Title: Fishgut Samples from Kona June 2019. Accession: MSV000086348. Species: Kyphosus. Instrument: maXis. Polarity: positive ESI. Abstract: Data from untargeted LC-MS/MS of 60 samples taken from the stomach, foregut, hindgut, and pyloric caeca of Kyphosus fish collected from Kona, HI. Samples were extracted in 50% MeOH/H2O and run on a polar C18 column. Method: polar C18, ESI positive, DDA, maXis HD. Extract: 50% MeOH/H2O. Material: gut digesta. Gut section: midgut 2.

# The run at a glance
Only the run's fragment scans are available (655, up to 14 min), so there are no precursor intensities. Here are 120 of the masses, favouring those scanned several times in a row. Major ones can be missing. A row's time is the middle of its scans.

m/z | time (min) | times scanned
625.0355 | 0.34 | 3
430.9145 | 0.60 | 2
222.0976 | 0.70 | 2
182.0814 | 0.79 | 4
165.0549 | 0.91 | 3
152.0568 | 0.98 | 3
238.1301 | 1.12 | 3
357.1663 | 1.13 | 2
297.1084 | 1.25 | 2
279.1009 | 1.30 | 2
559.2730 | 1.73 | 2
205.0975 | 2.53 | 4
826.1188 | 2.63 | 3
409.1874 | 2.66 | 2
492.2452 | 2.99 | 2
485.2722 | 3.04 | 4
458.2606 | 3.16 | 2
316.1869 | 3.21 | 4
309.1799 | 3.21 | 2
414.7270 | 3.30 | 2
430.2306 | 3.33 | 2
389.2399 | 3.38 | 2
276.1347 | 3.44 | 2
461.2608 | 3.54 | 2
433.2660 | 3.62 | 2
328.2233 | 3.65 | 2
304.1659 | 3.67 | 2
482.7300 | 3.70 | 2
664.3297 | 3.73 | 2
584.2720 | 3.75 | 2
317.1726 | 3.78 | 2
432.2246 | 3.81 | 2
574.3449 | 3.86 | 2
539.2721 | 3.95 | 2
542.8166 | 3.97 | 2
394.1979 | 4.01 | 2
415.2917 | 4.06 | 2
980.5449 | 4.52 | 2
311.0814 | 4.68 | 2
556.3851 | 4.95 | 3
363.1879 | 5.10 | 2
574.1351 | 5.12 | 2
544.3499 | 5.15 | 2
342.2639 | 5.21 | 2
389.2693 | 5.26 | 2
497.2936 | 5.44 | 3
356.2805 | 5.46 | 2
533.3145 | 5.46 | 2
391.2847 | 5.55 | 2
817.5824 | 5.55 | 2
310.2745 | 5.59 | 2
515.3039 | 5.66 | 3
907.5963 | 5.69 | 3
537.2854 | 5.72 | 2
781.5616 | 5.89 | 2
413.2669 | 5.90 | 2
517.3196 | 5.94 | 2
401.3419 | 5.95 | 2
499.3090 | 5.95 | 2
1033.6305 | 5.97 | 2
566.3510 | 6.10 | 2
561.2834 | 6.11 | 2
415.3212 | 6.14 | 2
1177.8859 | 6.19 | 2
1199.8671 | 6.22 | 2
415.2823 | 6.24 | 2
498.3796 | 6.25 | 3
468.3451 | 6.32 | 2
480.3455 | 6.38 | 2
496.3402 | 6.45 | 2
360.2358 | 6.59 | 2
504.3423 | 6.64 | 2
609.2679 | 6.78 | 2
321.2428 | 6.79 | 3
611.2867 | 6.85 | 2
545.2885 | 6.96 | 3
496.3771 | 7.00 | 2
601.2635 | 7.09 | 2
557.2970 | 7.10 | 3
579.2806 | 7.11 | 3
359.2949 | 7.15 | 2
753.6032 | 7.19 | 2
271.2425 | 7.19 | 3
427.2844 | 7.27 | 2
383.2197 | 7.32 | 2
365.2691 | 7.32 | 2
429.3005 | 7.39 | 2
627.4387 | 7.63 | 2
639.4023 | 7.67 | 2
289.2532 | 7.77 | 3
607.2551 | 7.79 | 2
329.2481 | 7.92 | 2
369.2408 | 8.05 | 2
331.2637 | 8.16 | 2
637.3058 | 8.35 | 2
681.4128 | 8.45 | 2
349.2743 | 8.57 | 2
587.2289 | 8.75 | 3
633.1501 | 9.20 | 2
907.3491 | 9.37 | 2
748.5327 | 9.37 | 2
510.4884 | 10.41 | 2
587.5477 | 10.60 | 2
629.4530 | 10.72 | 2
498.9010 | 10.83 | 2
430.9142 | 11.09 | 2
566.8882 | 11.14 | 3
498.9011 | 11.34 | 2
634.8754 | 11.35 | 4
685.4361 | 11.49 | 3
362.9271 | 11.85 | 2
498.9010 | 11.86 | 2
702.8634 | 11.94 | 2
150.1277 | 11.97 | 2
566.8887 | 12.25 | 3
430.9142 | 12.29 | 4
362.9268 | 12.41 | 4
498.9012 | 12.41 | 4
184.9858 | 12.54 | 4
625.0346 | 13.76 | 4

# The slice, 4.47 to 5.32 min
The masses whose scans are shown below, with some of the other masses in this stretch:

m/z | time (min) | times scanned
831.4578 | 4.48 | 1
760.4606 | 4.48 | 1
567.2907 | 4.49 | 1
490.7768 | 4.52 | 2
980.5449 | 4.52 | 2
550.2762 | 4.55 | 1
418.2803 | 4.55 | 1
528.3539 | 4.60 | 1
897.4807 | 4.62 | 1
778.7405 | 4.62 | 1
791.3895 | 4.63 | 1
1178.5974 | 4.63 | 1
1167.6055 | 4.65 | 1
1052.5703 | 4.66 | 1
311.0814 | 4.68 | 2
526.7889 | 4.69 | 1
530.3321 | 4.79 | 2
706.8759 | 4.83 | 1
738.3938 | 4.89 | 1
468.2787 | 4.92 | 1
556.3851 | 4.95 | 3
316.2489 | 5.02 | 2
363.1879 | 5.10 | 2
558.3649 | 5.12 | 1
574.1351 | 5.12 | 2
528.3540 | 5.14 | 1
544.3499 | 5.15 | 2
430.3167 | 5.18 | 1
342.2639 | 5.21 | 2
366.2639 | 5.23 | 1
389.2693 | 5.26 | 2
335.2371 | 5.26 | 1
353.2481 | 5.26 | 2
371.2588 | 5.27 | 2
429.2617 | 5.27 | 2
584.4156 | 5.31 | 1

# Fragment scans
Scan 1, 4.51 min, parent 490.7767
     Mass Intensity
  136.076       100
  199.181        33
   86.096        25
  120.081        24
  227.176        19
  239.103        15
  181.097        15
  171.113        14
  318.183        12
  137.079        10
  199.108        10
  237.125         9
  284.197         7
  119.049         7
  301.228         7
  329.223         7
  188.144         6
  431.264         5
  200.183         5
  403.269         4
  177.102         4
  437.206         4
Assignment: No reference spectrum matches. Formula: undetermined. Small ions: 171.113 C8H15N2O2+, 136.076 C8H10NO+, 120.081 C8H10N+, 86.096 C5H12N+.

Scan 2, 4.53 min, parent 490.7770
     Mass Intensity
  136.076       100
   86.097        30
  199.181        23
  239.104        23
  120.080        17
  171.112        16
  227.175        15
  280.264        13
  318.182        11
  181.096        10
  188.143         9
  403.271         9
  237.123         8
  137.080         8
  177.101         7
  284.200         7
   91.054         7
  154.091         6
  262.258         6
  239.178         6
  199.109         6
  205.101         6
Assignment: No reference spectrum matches. Formula: undetermined. Small ions: 136.076 C8H10NO+, 120.080 C8H10N+, 91.054 C7H7+, 86.097 C5H12N+.

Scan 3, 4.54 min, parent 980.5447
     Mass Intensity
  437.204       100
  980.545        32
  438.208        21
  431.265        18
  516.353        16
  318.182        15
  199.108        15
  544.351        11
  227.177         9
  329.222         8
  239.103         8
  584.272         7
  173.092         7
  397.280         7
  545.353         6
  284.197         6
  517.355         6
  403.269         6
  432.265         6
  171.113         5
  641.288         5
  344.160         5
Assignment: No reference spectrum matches. Formula: undetermined. Small ions: 173.092 C7H13N2O3+, 171.113 C8H15N2O2+.

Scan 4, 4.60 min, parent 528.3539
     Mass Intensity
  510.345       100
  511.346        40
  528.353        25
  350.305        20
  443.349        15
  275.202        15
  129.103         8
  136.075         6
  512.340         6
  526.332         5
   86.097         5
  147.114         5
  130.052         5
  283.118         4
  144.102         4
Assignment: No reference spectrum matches. Formula: undetermined. Small ions: 129.103 C6H13N2O+, 86.097 C5H12N+.

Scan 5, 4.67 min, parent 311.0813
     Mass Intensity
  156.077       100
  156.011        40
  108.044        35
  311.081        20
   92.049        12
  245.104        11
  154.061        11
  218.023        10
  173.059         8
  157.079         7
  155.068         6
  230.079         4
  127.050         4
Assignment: Likely Sulfadimethoxine, COc1cc(NS(=O)(=O)c2ccc(N)cc2)nc(OC)n1 (C12H14N4O4S, [M+H]+). Class: Benzene and substituted derivatives.
Candidates for C12H14N4O4S [M+H]+, with the chance of each:
- Sulfadimethoxine, COc1cc(NS(=O)(=O)c2ccc(N)cc2)nc(OC)n1 0.79
- sulphamoprine, COc1cc(OC)nc(NS(=O)(=O)c2ccc(N)cc2)n1 0.09
- Sulfadoxine, COc1ncnc(NS(=O)(=O)c2ccc(N)cc2)c1OC 0.05
- none of these 0.07
Peaks:
- 311.081: C12H15N4O4S+ (precursor)
- 245.104: C12H13N4O2+ (H2O2S lost)
- 218.023: C6H8N3O4S+ (*S(=O)(=O)Nc1cc(OC)nc(OC)n1)
- 156.077: C6H10N3O2+ (*Nc1cc(OC)nc(OC)n1)
- 156.011: C6H6NO2S+ (*S(=O)(=O)c1ccc(N)cc1)
- 154.061: C6H8N3O2+ (*Nc1cc(OC)nc(OC)n1)
- 108.044: C6H6NO+
- 92.049: C6H6N+ (*c1ccc(N)cc1)

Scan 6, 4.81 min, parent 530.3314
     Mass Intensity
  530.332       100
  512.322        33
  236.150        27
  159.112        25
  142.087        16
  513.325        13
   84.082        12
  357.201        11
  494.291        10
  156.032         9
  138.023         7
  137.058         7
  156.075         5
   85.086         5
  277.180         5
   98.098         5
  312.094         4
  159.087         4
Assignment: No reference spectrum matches. Formula: undetermined. Neutral losses: H2O to 512.322. Small ions: 142.087 C7H12NO2+.

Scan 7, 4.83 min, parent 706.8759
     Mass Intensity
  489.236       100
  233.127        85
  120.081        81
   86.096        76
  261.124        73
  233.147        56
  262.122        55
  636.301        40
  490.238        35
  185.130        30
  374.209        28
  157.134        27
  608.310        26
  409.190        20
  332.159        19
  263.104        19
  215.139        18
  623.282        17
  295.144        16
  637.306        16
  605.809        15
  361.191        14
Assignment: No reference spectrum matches. Formula: undetermined. Small ions: 157.134 C8H17N2O+, 120.081 C8H10N+, 86.096 C5H12N+.

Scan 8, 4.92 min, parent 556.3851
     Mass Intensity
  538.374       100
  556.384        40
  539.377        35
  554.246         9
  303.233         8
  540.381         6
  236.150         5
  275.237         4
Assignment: Tentative composition C30H54NO8+.
Peaks:
- 556.384: C30H54NO8+ (precursor)
- 538.374: C30H52NO7+ (H2O lost)
- 303.233: C20H31O2+
- 275.237: C19H31O+
- 236.150: C10H22NO5+

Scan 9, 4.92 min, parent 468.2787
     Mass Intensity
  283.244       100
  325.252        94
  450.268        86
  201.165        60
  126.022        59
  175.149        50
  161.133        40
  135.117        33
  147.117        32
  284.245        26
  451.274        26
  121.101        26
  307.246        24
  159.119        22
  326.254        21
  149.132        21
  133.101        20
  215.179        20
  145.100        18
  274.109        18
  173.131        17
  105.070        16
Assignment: Level 2: C25H43NO6S | [M+H-H2O]+ | CC(CC(=O)NCCS(=O)(=O)O)C1CCC2C3C(O)CC4CC(O)CCC4(C)C3CCC12C.
Peaks:
- 450.268: C25H40NO4S+ (H2O lost)
- 325.252: C23H33O+
- 307.246: C20H35S+ (C5H7NO5 lost)
- 215.179: C16H23+
- 201.165: C15H21+
- 175.149: C13H19+
- 161.133: C12H17+
- 149.132: C11H17+
- 147.117: C11H15+
- 135.117: C10H15+
- 133.101: C10H13+
- 126.022: C2H8NO3S+
- 121.101: C9H13+

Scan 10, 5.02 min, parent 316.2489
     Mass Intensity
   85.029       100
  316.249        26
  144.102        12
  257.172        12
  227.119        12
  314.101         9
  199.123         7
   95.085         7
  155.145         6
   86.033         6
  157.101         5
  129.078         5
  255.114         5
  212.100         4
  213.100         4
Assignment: Composition C17H34NO4+; not identified further. A better scan would help confirm this.
Peaks:
- 316.249: C17H34NO4+ (precursor)
- 157.101: C12H13+
- 144.102: C7H14NO2+ (C10H20O2 lost)
- 95.085: C7H11+
- 85.029: C4H5O2+

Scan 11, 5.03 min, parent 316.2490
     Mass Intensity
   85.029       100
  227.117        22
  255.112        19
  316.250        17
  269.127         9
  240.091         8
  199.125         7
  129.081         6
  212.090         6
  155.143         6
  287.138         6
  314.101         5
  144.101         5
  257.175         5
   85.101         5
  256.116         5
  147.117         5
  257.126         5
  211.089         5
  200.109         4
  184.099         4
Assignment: Lipid: CAR 10:0 (C17H33NO4, [M+H]+).
Peaks:
- 316.250: C17H34NO4+ (precursor)
- 257.175: C14H25O4+ (C3H9N lost)
- 155.143: C10H19O+ (C7H15NO3 lost)
- 147.117: C11H15+
- 85.101: C6H13+
- 85.029: C4H5O2+

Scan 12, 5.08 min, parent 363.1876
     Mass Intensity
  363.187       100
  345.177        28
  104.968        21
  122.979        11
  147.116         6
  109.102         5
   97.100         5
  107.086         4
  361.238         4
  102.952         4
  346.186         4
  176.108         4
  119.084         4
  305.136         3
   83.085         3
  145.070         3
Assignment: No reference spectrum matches. Formula: undetermined. Neutral losses: H2O to 345.177. Small ions: 147.116 C11H15+, 109.102 C8H13+.

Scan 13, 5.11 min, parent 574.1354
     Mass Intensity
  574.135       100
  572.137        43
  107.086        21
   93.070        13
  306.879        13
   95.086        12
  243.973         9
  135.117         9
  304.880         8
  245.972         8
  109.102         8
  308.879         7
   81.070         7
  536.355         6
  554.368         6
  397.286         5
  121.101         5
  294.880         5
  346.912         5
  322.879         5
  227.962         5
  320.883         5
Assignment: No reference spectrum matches. Formula: undetermined. Small ions: 135.117 C10H15+, 121.101 C9H13+, 109.102 C8H13+, 107.086 C8H11+, 95.086 C7H11+, 93.070 C7H9+, 81.070 C6H9+.

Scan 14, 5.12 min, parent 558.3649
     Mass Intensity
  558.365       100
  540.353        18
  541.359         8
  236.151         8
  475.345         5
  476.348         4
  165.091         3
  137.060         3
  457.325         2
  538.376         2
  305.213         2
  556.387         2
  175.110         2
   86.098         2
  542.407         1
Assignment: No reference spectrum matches. Formula: undetermined. Neutral losses: H2O to 540.353. Small ions: 137.060 C8H9O2+.

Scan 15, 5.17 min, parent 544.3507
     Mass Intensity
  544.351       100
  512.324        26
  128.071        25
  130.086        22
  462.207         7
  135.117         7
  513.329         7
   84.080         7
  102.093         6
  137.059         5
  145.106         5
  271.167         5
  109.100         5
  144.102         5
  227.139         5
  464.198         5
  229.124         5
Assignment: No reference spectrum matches. Formula: undetermined. Neutral losses: CH4O to 512.324. Small ions: 144.102 C7H14NO2+, 135.117 C10H15+, 130.086 C6H12NO2+, 128.071 C6H10NO2+.

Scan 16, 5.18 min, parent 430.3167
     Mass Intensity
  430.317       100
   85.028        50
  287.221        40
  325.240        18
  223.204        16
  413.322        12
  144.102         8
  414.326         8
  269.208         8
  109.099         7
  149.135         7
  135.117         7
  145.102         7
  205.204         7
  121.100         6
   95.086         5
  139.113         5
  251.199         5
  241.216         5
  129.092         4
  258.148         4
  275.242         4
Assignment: Fragments are those of a acylcarnitine. Mass fits CAR 16:1;O2, C23H43NO6, as [M+H]+. Only the carbons, unsaturation and extra oxygens of the chain are known.
Peaks:
- 430.317: C23H44NO6+ (precursor)
- 325.240: C22H31NO+•
- 287.221: C16H31O4+ (C7H13NO2 lost)
- 241.216: C15H29O2+ (C8H15NO4 lost)
- 145.102: C11H13+
- 144.102: C7H14NO2+
- 139.113: C9H15O+
- 135.117: C10H15+
- 129.092: C7H13O2+
- 95.086: C7H11+
- 85.028: C4H5O2+

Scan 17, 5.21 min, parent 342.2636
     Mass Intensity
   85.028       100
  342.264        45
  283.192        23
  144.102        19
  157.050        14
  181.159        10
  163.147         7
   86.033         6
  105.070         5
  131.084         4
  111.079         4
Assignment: Fragments are those of a acylcarnitine. Mass fits CAR 12:1, C19H35NO4, as [M+H]+. The chain is known only by its carbons and double bonds.
Peaks:
- 342.264: C19H36NO4+ (precursor)
- 181.159: C12H21O+ (C7H15NO3 lost)
- 157.050: C7H9O4+ (C12H27N lost)
- 144.102: C7H14NO2+ (C12H22O2 lost)
- 105.070: C8H9+
- 85.028: C4H5O2+

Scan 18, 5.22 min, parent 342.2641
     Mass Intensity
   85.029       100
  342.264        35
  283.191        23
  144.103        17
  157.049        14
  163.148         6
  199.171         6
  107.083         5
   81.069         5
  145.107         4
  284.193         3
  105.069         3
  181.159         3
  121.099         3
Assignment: acylcarnitine; CAR 12:1; C19H35NO4; [M+H]+. Double-bond position and branching are not determined.
Peaks:
- 342.264: C19H36NO4+ (precursor)
- 283.191: C16H27O4+ (C3H9N lost)
- 163.148: C12H19+ (C7H17NO4 lost)
- 157.049: C7H9O4+ (C12H27N lost)
- 144.103: C7H14NO2+ (C12H22O2 lost)
- 85.029: C4H5O2+

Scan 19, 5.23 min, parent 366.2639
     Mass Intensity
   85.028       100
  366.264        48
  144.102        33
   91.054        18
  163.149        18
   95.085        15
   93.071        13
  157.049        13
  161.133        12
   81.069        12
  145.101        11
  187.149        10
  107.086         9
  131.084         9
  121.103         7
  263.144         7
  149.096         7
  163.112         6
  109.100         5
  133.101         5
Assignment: Tentatively the lipid CAR 14:3 (C21H35NO4, [M+H]+).
Peaks:
- 366.264: C21H36NO4+ (precursor)
- 187.149: C14H19+ (C7H17NO4 lost)
- 163.149: C12H19+
- 163.112: C11H15O+
- 161.133: C12H17+
- 149.096: C10H13O+
- 145.101: C11H13+
- 144.102: C7H14NO2+
- 133.101: C10H13+
- 107.086: C8H11+
- 95.085: C7H11+
- 91.054: C7H7+
- 85.028: C4H5O2+
- 81.069: C6H9+

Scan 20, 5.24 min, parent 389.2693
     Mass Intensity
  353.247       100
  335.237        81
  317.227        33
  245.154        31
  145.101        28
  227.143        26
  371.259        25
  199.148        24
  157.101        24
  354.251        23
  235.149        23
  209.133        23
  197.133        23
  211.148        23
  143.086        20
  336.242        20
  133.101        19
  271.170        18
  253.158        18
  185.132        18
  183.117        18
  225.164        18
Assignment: Composition C24H37O4+; not identified further.
Peaks:
- 371.259: C24H35O3+ (H2O lost)
- 353.247: C24H33O2+ (2 H2O lost)
- 335.237: C24H31O+ (3 H2O lost)
- 317.227: C24H29+
- 271.170: C18H23O2+ (C6H14O2 lost)
- 245.154: C16H21O2+ (C8H16O2 lost)
- 227.143: C16H19O+ (C8H18O3 lost)
- 225.164: C17H21+ (C7H16O4 lost)
- 211.148: C16H19+ (C8H18O4 lost)
- 209.133: C16H17+
- 199.148: C15H19+ (C9H18O4 lost)
- 197.133: C15H17+ (C9H20O4 lost)
- 185.132: C14H17+
- 183.117: C14H15+
- 157.101: C12H13+
- 145.101: C11H13+
- 143.086: C11H11+
- 133.101: C10H13+

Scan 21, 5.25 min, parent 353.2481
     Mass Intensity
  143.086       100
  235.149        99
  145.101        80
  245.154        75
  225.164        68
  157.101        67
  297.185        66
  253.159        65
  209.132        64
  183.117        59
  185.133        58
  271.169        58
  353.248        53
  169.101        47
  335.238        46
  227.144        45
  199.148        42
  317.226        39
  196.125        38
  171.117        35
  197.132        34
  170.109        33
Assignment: Composition C24H33O2+; not identified further. Class: Steroids and steroid derivatives. Possibly formed in the source.
Peaks:
- 353.248: C24H33O2+ (precursor)
- 335.238: C24H31O+ (H2O lost)
- 317.226: C24H29+ (2 H2O lost)
- 297.185: C20H25O2+ (C4H8 lost)
- 271.169: C18H23O2+ (C6H10 lost)
- 253.159: C18H21O+ (C6H12O lost)
- 245.154: C16H21O2+ (C8H12 lost)
- 235.149: C18H19+ (C6H14O2 lost)
- 227.144: C16H19O+ (C8H14O lost)
- 225.164: C17H21+ (C7H12O2 lost)
- 209.132: C16H17+ (C8H16O2 lost)
- 199.148: C15H19+ (C9H14O2 lost)
- 197.132: C15H17+ (C9H16O2 lost)
- 196.125: C15H16+•
- 185.133: C14H17+ (C10H16O2 lost)
- 183.117: C14H15+ (C10H18O2 lost)
- 171.117: C13H15+ (C11H18O2 lost)
- 170.109: C13H14+•
- 169.101: C13H13+ (C11H20O2 lost)
- 157.101: C12H13+ (C12H20O2 lost)
- 145.101: C11H13+
- 143.086: C11H11+

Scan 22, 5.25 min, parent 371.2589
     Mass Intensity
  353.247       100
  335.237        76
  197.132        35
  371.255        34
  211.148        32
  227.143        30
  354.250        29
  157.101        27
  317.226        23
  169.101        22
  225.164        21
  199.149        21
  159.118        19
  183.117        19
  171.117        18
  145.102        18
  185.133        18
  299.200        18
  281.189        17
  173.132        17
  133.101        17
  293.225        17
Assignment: Composition C24H35O3+; not identified further.
Peaks:
- 371.255: C24H35O3+ (precursor)
- 353.247: C24H33O2+ (H2O lost)
- 335.237: C24H31O+ (2 H2O lost)
- 317.226: C24H29+ (3 H2O lost)
- 227.143: C16H19O+ (C8H16O2 lost)
- 225.164: C17H21+ (C7H14O3 lost)
- 211.148: C16H19+ (C8H16O3 lost)
- 199.149: C15H19+ (C9H16O3 lost)
- 197.132: C15H17+ (C9H18O3 lost)
- 185.133: C14H17+ (C10H18O3 lost)
- 183.117: C14H15+ (C10H20O3 lost)
- 173.132: C13H17+ (C11H18O3 lost)
- 171.117: C13H15+
- 169.101: C13H13+
- 159.118: C12H15+
- 157.101: C12H13+
- 145.102: C11H13+
- 133.101: C10H13+

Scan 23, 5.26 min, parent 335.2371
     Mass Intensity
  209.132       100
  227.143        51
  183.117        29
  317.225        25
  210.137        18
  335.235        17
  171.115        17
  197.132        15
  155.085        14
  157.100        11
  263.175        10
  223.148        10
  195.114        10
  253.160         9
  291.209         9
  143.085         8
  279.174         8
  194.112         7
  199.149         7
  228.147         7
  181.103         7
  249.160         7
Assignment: Composition C24H31O+; not identified further. Possibly formed in the source.
Peaks:
- 335.235: C24H31O+ (precursor)
- 317.225: C24H29+ (H2O lost)
- 279.174: C20H23O+ (C4H8 lost)
- 253.160: C18H21O+ (C6H10 lost)
- 227.143: C16H19O+ (C8H12 lost)
- 223.148: C17H19+ (C7H12O lost)
- 209.132: C16H17+ (C8H14O lost)
- 199.149: C15H19+ (C9H12O lost)
- 183.117: C14H15+ (C10H16O lost)
- 155.085: C12H11+ (C12H20O lost)
- 143.085: C11H11+ (C13H20O lost)

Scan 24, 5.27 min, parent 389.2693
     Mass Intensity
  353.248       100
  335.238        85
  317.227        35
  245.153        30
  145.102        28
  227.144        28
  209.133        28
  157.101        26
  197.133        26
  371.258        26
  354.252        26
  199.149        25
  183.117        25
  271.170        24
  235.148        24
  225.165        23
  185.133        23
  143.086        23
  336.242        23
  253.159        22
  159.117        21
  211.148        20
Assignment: Likely 7-Ketodeoxycholic acid, CC(CCC(=O)O)C1CCC2C3C(=O)CC4CC(O)CCC4(C)C3CC(O)C12C (C24H38O5, [M+H-H2O]+). Class: Steroids and steroid derivatives.
Candidates, with the chance of each:
- 7-Ketodeoxycholic acid, CC(CCC(=O)O)C1CCC2C3C(=O)CC4CC(O)CCC4(C)C3CC(O)C12C as [M+H-H2O]+ 0.74
- 9(11),(5beta)-Cholenic acid-3alpha-ol-12-one, CC(CCC(=O)O)C1CCC2C3CCC4CC(O)CCC4(C)C3=CC(=O)C12C as [M+H]+ 0.04
- none of these 0.22
Peaks:
- 371.258: C24H35O3+ (H2O lost)
- 353.248: C24H33O2+ (2 H2O lost)
- 335.238: C24H31O+ (3 H2O lost)
- 317.227: C24H29+
- 271.170: C18H23O2+ (C6H14O2 lost)
- 245.153: C16H21O2+ (C8H16O2 lost)
- 227.144: C16H19O+ (C8H18O3 lost)
- 225.165: C17H21+ (C7H16O4 lost)
- 211.148: C16H19+ (C8H18O4 lost)
- 209.133: C16H17+
- 199.149: C15H19+ (C9H18O4 lost)
- 197.133: C15H17+ (C9H20O4 lost)
- 185.133: C14H17+
- 183.117: C14H15+
- 159.117: C12H15+
- 157.101: C12H13+
- 145.102: C11H13+
- 143.086: C11H11+

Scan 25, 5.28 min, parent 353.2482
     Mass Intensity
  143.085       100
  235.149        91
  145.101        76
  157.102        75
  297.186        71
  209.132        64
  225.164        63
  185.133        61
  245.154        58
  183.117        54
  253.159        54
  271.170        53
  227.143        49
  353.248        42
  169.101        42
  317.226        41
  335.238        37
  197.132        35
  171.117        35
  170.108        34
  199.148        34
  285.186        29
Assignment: Composition C24H33O2+; not identified further. Possibly formed in the source.
Peaks:
- 353.248: C24H33O2+ (precursor)
- 335.238: C24H31O+ (H2O lost)
- 317.226: C24H29+ (2 H2O lost)
- 297.186: C20H25O2+ (C4H8 lost)
- 285.186: C19H25O2+ (C5H8 lost)
- 271.170: C18H23O2+ (C6H10 lost)
- 253.159: C18H21O+ (C6H12O lost)
- 245.154: C16H21O2+ (C8H12 lost)
- 235.149: C18H19+ (C6H14O2 lost)
- 227.143: C16H19O+ (C8H14O lost)
- 225.164: C17H21+ (C7H12O2 lost)
- 209.132: C16H17+ (C8H16O2 lost)
- 199.148: C15H19+ (C9H14O2 lost)
- 197.132: C15H17+ (C9H16O2 lost)
- 185.133: C14H17+ (C10H16O2 lost)
- 183.117: C14H15+ (C10H18O2 lost)
- 171.117: C13H15+ (C11H18O2 lost)
- 170.108: C13H14+•
- 169.101: C13H13+ (C11H20O2 lost)
- 157.102: C12H13+ (C12H20O2 lost)
- 145.101: C11H13+
- 143.085: C11H11+

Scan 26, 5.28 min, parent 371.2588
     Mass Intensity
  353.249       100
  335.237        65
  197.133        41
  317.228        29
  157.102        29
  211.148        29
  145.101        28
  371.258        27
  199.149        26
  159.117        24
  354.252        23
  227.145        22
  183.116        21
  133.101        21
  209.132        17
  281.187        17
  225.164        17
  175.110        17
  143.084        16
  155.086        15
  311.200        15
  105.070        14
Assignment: Elutes with scan 24, and the two masses fit one molecule, C24H38O5, as [M+H-H2O]+ there and [M+H-2H2O]+ here. So this ion is probably C24H35O3+.
Peaks:
- 371.258: C24H35O3+ (precursor)
- 353.249: C24H33O2+ (H2O lost)
- 335.237: C24H31O+ (2 H2O lost)
- 311.200: C21H27O2+ (C3H8O lost)
- 225.164: C17H21+ (C7H14O3 lost)
- 211.148: C16H19+ (C8H16O3 lost)
- 209.132: C16H17+ (C8H18O3 lost)
- 199.149: C15H19+ (C9H16O3 lost)
- 197.133: C15H17+ (C9H18O3 lost)
- 183.116: C14H15+ (C10H20O3 lost)
- 159.117: C12H15+
- 155.086: C12H11+
- 145.101: C11H13+
- 133.101: C10H13+
- 105.070: C8H9+

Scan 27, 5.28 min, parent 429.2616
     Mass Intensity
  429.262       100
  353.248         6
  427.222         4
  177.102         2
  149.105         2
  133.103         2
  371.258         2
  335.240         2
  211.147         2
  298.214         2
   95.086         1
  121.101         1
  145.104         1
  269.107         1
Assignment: Tentative composition C24H38NaO5+.

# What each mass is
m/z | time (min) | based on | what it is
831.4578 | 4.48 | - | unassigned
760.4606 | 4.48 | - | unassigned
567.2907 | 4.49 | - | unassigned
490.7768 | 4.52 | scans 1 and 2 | unassigned
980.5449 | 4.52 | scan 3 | unassigned
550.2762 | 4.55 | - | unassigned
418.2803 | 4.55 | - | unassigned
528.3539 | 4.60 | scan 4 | unassigned
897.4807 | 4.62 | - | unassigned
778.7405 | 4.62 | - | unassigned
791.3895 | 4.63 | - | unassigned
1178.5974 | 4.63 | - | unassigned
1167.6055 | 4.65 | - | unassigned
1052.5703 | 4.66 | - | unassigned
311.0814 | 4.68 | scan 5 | likely Sulfadimethoxine, C12H14N4O4S [M+H]+, often an added standard
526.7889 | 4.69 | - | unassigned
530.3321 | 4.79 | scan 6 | unassigned
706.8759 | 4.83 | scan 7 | unassigned
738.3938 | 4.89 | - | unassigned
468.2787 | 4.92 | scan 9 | putatively CC(CC(=O)NCCS(=O)(=O)O)C1CCC2C3C(O)CC4CC(O)CCC4(C)C3CCC12C, C25H43NO6S [M+H-H2O]+
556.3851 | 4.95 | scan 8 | tentatively C30H54NO8+
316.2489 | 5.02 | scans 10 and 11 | CAR 10:0, C17H33NO4 [M+H]+
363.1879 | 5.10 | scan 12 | unassigned
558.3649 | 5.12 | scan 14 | unassigned
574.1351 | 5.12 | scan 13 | unassigned
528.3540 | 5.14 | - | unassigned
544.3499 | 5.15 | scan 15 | unassigned
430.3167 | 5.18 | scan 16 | CAR 16:1;O2, C23H43NO6 [M+H]+
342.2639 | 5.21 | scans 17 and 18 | CAR 12:1, C19H35NO4 [M+H]+
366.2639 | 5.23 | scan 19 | tentatively CAR 14:3, C21H35NO4 [M+H]+
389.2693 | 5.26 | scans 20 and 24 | likely 7-Ketodeoxycholic acid, C24H38O5 [M+H-H2O]+
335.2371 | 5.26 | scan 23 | C24H31O+
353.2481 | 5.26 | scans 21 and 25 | C24H33O2+
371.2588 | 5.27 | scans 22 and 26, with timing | probably [M+H-2H2O]+ of the molecule that gives 389.2693 (likely 7-Ketodeoxycholic acid)
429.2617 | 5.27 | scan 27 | tentatively C24H38NaO5+
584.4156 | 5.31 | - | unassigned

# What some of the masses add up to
- At 5.26 min, 2 masses probably come from one molecule, likely 7-Ketodeoxycholic acid (C24H38O5): 389.2693 [M+H-H2O]+ and 371.2588 [M+H-2H2O]+.